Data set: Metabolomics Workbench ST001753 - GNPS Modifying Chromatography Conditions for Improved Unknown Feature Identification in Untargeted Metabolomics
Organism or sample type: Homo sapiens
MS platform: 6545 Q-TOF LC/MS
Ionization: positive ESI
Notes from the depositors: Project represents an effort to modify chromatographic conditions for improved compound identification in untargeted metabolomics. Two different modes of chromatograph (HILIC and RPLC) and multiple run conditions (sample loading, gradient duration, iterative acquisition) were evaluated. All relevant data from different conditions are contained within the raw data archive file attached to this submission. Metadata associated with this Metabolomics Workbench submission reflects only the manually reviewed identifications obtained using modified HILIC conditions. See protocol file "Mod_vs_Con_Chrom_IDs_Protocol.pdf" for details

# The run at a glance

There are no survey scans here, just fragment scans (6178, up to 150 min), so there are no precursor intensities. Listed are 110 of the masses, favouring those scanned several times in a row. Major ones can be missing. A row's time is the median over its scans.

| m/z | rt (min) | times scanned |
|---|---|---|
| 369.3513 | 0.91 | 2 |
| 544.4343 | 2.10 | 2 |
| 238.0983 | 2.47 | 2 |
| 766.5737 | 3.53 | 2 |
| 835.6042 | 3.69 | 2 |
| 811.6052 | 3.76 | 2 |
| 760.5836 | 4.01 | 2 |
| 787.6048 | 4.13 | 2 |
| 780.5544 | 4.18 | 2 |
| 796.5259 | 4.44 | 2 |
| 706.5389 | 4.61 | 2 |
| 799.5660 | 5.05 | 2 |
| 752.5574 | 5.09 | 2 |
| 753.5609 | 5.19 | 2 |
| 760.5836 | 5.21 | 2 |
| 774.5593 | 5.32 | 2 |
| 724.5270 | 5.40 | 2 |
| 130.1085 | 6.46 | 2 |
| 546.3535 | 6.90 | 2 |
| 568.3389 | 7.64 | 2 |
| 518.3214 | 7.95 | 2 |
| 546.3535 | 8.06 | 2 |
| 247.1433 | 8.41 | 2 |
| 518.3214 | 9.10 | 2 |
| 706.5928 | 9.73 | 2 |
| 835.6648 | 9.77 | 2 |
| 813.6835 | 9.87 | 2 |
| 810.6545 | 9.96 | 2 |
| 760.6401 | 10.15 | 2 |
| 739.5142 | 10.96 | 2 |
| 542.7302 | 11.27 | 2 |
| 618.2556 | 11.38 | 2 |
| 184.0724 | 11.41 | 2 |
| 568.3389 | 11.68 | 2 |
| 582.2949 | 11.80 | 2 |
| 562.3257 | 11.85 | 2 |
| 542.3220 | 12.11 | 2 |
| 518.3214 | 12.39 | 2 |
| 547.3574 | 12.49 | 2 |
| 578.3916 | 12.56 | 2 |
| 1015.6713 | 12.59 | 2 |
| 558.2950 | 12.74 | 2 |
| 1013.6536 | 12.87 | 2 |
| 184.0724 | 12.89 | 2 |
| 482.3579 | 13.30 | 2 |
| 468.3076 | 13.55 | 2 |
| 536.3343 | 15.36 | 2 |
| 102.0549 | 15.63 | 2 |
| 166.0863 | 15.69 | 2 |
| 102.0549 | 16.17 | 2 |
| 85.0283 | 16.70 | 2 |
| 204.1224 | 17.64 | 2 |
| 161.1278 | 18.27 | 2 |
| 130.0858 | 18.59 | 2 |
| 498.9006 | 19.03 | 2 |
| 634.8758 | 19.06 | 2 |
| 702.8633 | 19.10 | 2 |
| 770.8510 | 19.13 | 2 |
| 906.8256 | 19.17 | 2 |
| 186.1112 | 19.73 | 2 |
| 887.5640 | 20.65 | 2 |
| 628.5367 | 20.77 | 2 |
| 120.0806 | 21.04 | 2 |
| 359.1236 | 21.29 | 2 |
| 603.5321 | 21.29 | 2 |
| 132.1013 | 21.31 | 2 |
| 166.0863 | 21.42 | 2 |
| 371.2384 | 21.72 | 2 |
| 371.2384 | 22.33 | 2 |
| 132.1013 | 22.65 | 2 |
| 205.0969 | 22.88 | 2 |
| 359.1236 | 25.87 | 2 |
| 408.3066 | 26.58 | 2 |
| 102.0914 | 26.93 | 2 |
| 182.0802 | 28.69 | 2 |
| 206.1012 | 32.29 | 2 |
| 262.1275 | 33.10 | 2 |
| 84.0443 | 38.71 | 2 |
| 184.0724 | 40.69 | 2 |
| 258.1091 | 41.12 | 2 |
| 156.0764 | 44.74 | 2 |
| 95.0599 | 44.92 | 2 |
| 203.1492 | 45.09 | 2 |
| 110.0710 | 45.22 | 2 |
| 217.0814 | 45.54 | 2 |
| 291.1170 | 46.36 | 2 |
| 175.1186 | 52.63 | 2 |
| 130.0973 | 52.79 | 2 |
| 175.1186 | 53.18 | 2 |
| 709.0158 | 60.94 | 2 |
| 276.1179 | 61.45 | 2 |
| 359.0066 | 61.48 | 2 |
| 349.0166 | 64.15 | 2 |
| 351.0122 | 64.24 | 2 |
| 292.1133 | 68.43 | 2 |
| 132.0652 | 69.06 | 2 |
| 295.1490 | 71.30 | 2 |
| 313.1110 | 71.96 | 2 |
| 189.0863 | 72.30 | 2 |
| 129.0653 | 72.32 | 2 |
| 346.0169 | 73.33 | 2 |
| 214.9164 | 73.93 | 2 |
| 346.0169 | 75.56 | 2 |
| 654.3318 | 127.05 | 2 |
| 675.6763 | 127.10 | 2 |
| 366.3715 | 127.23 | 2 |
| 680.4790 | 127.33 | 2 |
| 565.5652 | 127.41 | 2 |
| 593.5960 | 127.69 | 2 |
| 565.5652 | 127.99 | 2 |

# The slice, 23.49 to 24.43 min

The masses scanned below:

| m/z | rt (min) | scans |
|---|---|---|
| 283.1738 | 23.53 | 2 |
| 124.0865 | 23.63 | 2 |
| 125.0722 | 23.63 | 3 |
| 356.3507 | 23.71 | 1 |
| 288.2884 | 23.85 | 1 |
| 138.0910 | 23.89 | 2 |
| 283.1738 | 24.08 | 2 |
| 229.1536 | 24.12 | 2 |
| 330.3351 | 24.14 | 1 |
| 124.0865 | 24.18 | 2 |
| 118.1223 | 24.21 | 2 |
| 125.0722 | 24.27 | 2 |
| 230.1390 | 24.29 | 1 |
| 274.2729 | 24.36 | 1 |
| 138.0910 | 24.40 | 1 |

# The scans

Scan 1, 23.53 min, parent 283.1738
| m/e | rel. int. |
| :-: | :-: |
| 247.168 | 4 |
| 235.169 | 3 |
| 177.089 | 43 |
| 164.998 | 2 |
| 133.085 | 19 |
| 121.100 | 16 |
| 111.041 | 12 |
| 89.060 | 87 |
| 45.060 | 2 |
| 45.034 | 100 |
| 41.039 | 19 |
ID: C12H26O7, seen as [M+H]+; assigned to Hexaethylene glycol, OCCOCCOCCOCCOCCOCCO. Confidence 0.94.
Assigned peaks:
m/z 41.039 C3H5+
m/z 45.034 C2H5O+
m/z 89.060 C4H9O2+
m/z 133.085 C6H13O3+
Candidates for C12H26O7 [M+H]+, with the chance of each:
Hexaethylene glycol, OCCOCCOCCOCCOCCOCCO 0.94
something else 0.06

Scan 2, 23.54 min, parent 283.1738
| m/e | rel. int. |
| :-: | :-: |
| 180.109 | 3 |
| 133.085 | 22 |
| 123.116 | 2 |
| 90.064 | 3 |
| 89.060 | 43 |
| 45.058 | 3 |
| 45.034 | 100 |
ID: C12H26O7, seen as [M+H]+; assigned to Hexaethylene glycol, OCCOCCOCCOCCOCCOCCO. Confidence 0.95. Likely class: Organooxygen compounds.
Assigned peaks:
m/z 45.034 C2H5O+
m/z 89.060 C4H9O2+
m/z 133.085 C6H13O3+
Candidates for C12H26O7 [M+H]+, with the chance of each:
Hexaethylene glycol, OCCOCCOCCOCCOCCOCCO 0.95
something else 0.05

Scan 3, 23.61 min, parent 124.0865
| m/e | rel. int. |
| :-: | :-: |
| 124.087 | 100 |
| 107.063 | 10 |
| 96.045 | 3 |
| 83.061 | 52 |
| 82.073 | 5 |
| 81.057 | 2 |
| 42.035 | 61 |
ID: Composition C6H10N3+; not identified further. Confidence 1.00.
Assigned peaks:
m/z 42.035 C2H4N+ (loss of C4H6N2)
m/z 83.061 C4H7N2+ (loss of C2H3N)
m/z 124.087 precursor

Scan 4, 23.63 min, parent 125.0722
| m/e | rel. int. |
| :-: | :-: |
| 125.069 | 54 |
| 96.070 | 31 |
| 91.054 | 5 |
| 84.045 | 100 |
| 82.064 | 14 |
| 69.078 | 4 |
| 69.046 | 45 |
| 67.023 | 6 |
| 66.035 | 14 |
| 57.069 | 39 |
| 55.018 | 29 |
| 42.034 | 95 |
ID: Composition C6H9N2O+; not identified further. Confidence 0.91.
Assigned peaks:
m/z 42.034 C2H4N+ (loss of C4H5NO)
m/z 55.018 C3H3O+ (loss of C3H6N2)
m/z 57.069 C4H9+ (loss of C2N2O)
m/z 66.035 C4H4N+ (loss of C2H5NO)
m/z 82.064 C5H8N+ (loss of HNCO)
m/z 84.045 C4H6NO+ (loss of C2H3N)
m/z 125.069 precursor

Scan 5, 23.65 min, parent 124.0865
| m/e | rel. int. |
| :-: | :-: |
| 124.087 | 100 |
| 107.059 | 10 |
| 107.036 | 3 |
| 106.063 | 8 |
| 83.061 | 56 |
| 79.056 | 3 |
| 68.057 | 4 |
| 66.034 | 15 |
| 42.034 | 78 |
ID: Composition C6H10N3+; not identified further. Confidence 1.00.
Assigned peaks:
m/z 42.034 C2H4N+ (loss of C4H6N2)
m/z 66.034 C4H4N+ (loss of C2H6N2)
m/z 83.061 C4H7N2+ (loss of C2H3N)
m/z 107.059 C6H7N2+ (loss of NH3)
m/z 124.087 precursor

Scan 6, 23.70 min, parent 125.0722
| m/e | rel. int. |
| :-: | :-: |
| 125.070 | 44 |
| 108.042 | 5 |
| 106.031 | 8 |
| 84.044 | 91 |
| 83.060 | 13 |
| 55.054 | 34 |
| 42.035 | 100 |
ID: Composition C6H9N2O+; not identified further. Confidence 0.91.
Assigned peaks:
m/z 42.035 C2H4N+ (loss of C4H5NO)
m/z 55.054 C4H7+ (loss of C2H2N2O)
m/z 83.060 C4H7N2+ (loss of C2H2O)
m/z 84.044 C4H6NO+ (loss of C2H3N)
m/z 125.070 precursor

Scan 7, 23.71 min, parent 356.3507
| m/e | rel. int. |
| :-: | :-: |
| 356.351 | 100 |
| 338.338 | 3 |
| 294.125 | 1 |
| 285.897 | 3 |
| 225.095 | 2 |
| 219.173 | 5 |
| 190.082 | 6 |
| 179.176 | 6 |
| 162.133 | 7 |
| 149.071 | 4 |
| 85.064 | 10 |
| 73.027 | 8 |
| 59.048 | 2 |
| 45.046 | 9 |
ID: Ion formula probably C22H46NO2+.

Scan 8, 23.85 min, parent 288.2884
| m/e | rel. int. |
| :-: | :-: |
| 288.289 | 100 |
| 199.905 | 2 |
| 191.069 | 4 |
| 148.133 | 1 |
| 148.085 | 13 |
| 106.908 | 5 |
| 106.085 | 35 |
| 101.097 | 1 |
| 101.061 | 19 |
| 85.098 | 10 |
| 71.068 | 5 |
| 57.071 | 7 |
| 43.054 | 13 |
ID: Composition C17H38NO2+; not identified further. Confidence 0.94.
Assigned peaks:
m/z 43.054 C3H7+
m/z 57.071 C4H9+
m/z 106.085 C4H12NO2+
m/z 288.289 precursor

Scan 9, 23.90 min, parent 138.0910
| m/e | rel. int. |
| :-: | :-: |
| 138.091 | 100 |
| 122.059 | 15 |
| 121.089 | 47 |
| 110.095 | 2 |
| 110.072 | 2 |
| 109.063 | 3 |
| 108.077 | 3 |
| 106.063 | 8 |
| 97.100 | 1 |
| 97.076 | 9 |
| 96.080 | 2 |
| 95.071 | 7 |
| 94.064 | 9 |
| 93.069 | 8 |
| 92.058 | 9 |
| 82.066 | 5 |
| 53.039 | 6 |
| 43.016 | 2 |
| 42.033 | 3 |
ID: Composition C8H12NO+; not identified further. Confidence 0.99.
Assigned peaks:
m/z 42.033 C2H4N+ (loss of C6H8O)
m/z 53.039 C4H5+ (loss of C4H7NO)
m/z 82.066 C5H8N+ (loss of C3H4O)
m/z 93.069 C7H9+ (loss of CH3NO)
m/z 94.064 C6H8N+ (loss of C2H4O)
m/z 96.080 C6H10N+ (loss of C2H2O)
m/z 121.089 C8H11N+•
m/z 122.059 C7H8NO+ (loss of CH4)
m/z 138.091 precursor
Candidates for C8H12NO [M]+, with the chance of each:
1-hydroxy-3,4,5-trimethylpyridin-1-ium, Cc1c[n+](O)cc(C)c1C 0.08
1-hydroxy-2,4,5-trimethylpyridin-1-ium, Cc1cc(C)[n+](O)cc1C 0.08
1-hydroxy-2,4,6-trimethylpyridin-1-ium, Cc1cc(C)[n+](O)c(C)c1 0.04
something else 0.80

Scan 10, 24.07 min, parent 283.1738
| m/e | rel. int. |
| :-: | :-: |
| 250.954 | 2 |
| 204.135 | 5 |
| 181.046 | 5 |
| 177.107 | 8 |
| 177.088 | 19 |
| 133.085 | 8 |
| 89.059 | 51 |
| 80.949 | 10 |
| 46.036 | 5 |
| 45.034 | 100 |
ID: Tentatively Hexaethylene glycol, OCCOCCOCCOCCOCCOCCO (C12H26O7, [M+H]+). This ion alone may not settle the call. Confidence 0.51.
Assigned peaks:
m/z 45.034 C2H5O+
m/z 89.059 C4H9O2+

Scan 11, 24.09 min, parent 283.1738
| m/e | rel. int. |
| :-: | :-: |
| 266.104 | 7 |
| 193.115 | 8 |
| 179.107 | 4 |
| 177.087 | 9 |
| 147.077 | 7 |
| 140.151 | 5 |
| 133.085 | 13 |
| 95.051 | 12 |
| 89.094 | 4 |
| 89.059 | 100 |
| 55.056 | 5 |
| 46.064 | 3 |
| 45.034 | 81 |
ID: C12H26O7, seen as [M+H]+; assigned to Hexaethylene glycol, OCCOCCOCCOCCOCCOCCO. Confidence 0.94.
Assigned peaks:
m/z 45.034 C2H5O+
m/z 89.059 C4H9O2+
m/z 133.085 C6H13O3+
m/z 179.107 C11H15O2+
Candidates for C12H26O7 [M+H]+, with the chance of each:
Hexaethylene glycol, OCCOCCOCCOCCOCCOCCO 0.94
something else 0.06

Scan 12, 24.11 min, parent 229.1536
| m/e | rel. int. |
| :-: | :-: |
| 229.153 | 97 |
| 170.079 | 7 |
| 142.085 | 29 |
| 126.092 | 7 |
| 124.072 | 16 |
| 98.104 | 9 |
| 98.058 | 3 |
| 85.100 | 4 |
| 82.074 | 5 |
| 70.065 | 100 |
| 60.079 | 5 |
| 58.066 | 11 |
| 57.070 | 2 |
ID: Composition C11H21N2O3+; not identified further. Confidence 0.99. Likely class: Carboxylic acids and derivatives.
Assigned peaks:
m/z 58.066 C3H8N+
m/z 70.065 C4H8N+
m/z 85.100 C6H13+
m/z 142.085 C7H12NO2+ (loss of C4H9NO)
m/z 229.153 precursor

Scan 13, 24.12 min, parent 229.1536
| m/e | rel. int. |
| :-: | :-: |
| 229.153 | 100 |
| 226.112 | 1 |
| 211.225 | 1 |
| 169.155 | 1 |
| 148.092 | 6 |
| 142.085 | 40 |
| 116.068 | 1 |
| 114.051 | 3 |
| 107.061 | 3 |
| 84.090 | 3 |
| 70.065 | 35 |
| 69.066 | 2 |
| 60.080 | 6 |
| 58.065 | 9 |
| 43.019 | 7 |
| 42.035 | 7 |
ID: Tentatively Tmap, CC(C(=O)N1CCCC1C(=O)[O-])[N+](C)(C)C or a related isomer (C11H21N2O3, [M]+). Confidence 0.51. Likely class: Carboxylic acids and derivatives.
Assigned peaks:
m/z 58.065 C3H8N+
m/z 60.080 C3H10N+
m/z 70.065 C4H8N+
m/z 107.061 C6H7N2+
m/z 142.085 C7H12NO2+ (loss of C4H9NO)
m/z 229.153 precursor
Candidates for C11H20N2O3 [M]+, with the chance of each:
Tmap, CC(C(=O)N1CCCC1C(=O)[O-])[N+](C)(C)C 0.39
something else 0.61

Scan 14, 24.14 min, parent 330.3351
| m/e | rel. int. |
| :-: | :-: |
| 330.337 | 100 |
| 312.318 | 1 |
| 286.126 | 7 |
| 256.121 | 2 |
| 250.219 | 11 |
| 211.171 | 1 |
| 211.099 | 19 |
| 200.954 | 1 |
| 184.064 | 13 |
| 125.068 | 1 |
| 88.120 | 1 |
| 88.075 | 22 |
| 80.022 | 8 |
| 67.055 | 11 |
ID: Ion formula probably C20H44NO2+.

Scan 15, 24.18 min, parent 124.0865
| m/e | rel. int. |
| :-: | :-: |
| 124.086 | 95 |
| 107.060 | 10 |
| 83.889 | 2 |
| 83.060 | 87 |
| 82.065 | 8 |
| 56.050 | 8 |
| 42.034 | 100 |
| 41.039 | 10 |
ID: Composition C6H10N3+; not identified further. Confidence 0.98.
Assigned peaks:
m/z 41.039 C3H5+ (loss of C3H5N3)
m/z 42.034 C2H4N+ (loss of C4H6N2)
m/z 56.050 C3H6N+ (loss of C3H4N2)
m/z 82.065 C5H8N+ (loss of CH2N2)
m/z 83.060 C4H7N2+ (loss of C2H3N)
m/z 107.060 C6H7N2+ (loss of NH3)
m/z 124.086 precursor

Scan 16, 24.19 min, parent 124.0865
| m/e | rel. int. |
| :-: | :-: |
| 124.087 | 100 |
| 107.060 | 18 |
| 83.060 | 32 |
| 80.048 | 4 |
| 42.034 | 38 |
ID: Composition C6H10N3+; not identified further. Confidence 1.00.
Assigned peaks:
m/z 42.034 C2H4N+ (loss of C4H6N2)
m/z 80.048 C5H6N+ (loss of CH4N2)
m/z 83.060 C4H7N2+ (loss of C2H3N)
m/z 107.060 C6H7N2+ (loss of NH3)
m/z 124.087 precursor

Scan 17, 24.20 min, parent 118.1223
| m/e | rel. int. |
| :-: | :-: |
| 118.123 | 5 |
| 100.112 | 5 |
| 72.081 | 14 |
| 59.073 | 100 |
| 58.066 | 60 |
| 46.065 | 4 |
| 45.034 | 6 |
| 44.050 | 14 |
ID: Likely N,N-Diethylethanolamine, CCN(CC)CCO (C6H15NO, [M+H]+). Confidence 0.80.
Assigned peaks:
m/z 44.050 C2H6N+ (loss of C4H10O)
m/z 45.034 C2H5O+ (loss of C4H11N)
m/z 46.065 C2H8N+ (loss of C4H8O)
m/z 58.066 C3H8N+ (loss of C3H8O)
m/z 72.081 C4H10N+ (loss of C2H6O)
m/z 100.112 C6H14N+ (loss of H2O)
m/z 118.123 precursor
Candidates for C6H15NO [M+H]+, with the chance of each:
N,N-Diethylethanolamine, CCN(CC)CCO 0.80
something else 0.20

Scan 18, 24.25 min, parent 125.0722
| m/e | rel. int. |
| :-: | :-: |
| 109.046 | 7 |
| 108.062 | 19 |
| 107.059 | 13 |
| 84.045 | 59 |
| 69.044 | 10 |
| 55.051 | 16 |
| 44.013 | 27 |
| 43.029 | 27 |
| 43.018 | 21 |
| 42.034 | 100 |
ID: Small ions: 69.044 C3H5N2+, 43.018 C2H3O+, 42.034 C2H4N+.

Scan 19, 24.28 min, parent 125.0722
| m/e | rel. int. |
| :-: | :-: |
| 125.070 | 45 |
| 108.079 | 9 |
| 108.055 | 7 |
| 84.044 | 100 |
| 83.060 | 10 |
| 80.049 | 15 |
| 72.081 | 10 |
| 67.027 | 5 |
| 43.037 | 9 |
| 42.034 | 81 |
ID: Composition C6H9N2O+; not identified further. Confidence 0.91.
Assigned peaks:
m/z 42.034 C2H4N+ (loss of C4H5NO)
m/z 80.049 C5H6N+ (loss of CH3NO)
m/z 83.060 C4H7N2+ (loss of C2H2O)
m/z 84.044 C4H6NO+ (loss of C2H3N)
m/z 125.070 precursor

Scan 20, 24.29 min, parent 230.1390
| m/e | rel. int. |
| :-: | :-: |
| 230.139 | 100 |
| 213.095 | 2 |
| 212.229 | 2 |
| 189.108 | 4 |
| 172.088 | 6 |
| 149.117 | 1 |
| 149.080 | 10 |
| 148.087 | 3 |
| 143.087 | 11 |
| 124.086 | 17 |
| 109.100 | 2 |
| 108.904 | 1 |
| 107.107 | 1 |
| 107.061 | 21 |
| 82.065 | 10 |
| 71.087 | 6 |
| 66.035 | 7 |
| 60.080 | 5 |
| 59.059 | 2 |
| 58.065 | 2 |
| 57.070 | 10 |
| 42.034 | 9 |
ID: Ion formula probably C12H16N5+. This spectrum alone may not be enough to confirm it.

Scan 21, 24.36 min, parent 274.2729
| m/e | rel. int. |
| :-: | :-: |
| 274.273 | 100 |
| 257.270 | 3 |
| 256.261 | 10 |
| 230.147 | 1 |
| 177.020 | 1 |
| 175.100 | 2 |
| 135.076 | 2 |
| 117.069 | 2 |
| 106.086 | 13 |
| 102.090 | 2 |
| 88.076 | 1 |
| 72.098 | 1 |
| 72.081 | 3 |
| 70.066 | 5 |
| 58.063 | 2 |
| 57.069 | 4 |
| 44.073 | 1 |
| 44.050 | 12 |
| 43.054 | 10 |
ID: Tentatively Lauryldiethanolamine, CCCCCCCCCCCCN(CCO)CCO or a related isomer (C16H35NO2, [M+H]+). Confidence 0.62.
Assigned peaks:
m/z 43.054 C3H7+
m/z 44.050 C2H6N+
m/z 57.069 C4H9+
m/z 70.066 C4H8N+
m/z 72.081 C4H10N+
m/z 88.076 C4H10NO+
m/z 102.090 C5H12NO+
m/z 106.086 C4H12NO2+
m/z 274.273 precursor
Candidates, with the chance of each:
Lauryldiethanolamine, CCCCCCCCCCCCN(CCO)CCO as [M+H]+ 0.32
Palmitic acid, CCCCCCCCCCCCCCCC(=O)O as [M+NH4]+ 0.20
something else 0.48

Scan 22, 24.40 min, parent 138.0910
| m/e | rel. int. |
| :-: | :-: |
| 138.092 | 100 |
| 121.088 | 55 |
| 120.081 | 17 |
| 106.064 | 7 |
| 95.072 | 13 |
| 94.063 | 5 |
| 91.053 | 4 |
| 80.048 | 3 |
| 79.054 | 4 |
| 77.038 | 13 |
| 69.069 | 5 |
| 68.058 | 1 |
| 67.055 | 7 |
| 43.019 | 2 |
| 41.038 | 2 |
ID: Likely formula C8H11NO ([M+H]+, ion C8H12NO+). Confidence 0.72.
Assigned peaks:
m/z 67.055 C5H7+ (loss of C3H5NO)
m/z 69.069 C5H9+ (loss of C3H3NO)
m/z 77.038 C6H5+ (loss of C2H7NO)
m/z 79.054 C6H7+ (loss of C2H5NO)
m/z 106.064 C7H8N+ (loss of CH4O)
m/z 120.081 C8H10N+ (loss of H2O)
m/z 121.088 C8H11N+•
m/z 138.092 precursor
Candidates, with the chance of each:
2,4,6-Trimethylpyridine 1-oxide, Cc1cc(C)[n+]([O-])c(C)c1 as [M+H]+ 0.25
1-hydroxy-2,4,5-trimethylpyridin-1-ium, Cc1cc(C)[n+](O)cc1C as [M]+ 0.13
1-hydroxy-2,3,6-trimethylpyridin-1-ium, Cc1ccc(C)[n+](O)c1C as [M]+ 0.09
1-hydroxy-2,3,4-trimethylpyridin-1-ium, Cc1cc[n+](O)c(C)c1C as [M]+ 0.07
2,3,5-trimethyl-1-oxidopyridin-1-ium, Cc1cc(C)c(C)[n+]([O-])c1 as [M+H]+ 0.04
something else 0.42

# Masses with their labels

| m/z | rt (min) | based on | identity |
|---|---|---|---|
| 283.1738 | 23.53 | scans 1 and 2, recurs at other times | Hexaethylene glycol, C12H26O7 [M+H]+, usually a lab contaminant (perhaps background, or a peak's tail) |
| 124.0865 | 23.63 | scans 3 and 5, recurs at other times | C6H10N3+ (perhaps background, or a peak's tail) |
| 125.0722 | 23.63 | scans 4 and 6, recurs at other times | C6H9N2O+ (perhaps background, or a peak's tail) |
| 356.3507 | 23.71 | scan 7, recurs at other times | tentatively C22H46NO2+ (perhaps background, or a peak's tail) |
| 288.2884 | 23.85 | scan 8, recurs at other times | C17H38NO2+ (perhaps background, or a peak's tail) |
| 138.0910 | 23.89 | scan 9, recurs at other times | C8H12NO+ (perhaps background, or a peak's tail) |
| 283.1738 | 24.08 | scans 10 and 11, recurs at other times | Hexaethylene glycol, C12H26O7 [M+H]+, usually a lab contaminant (perhaps background, or a peak's tail) |
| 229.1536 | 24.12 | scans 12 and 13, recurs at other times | tentatively Tmap or an isomer, C11H21N2O3 [M]+ (perhaps background, or a peak's tail) |
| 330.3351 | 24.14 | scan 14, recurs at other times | tentatively C20H44NO2+ (perhaps background, or a peak's tail) |
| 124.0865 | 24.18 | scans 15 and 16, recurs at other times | C6H10N3+ (perhaps background, or a peak's tail) |
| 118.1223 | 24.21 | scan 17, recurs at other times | likely N,N-Diethylethanolamine, C6H15NO [M+H]+, usually a lab contaminant (perhaps background, or a peak's tail) |
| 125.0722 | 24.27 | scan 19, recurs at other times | C6H9N2O+ (perhaps background, or a peak's tail) |
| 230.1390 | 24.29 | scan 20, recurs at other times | tentatively C12H16N5+ (perhaps background, or a peak's tail) |
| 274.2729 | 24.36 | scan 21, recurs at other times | tentatively Lauryldiethanolamine or an isomer, C16H35NO2 [M+H]+, usually a lab contaminant (perhaps background, or a peak's tail) |
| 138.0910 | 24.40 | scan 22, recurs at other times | probably C8H11NO [M+H]+ (perhaps background, or a peak's tail) |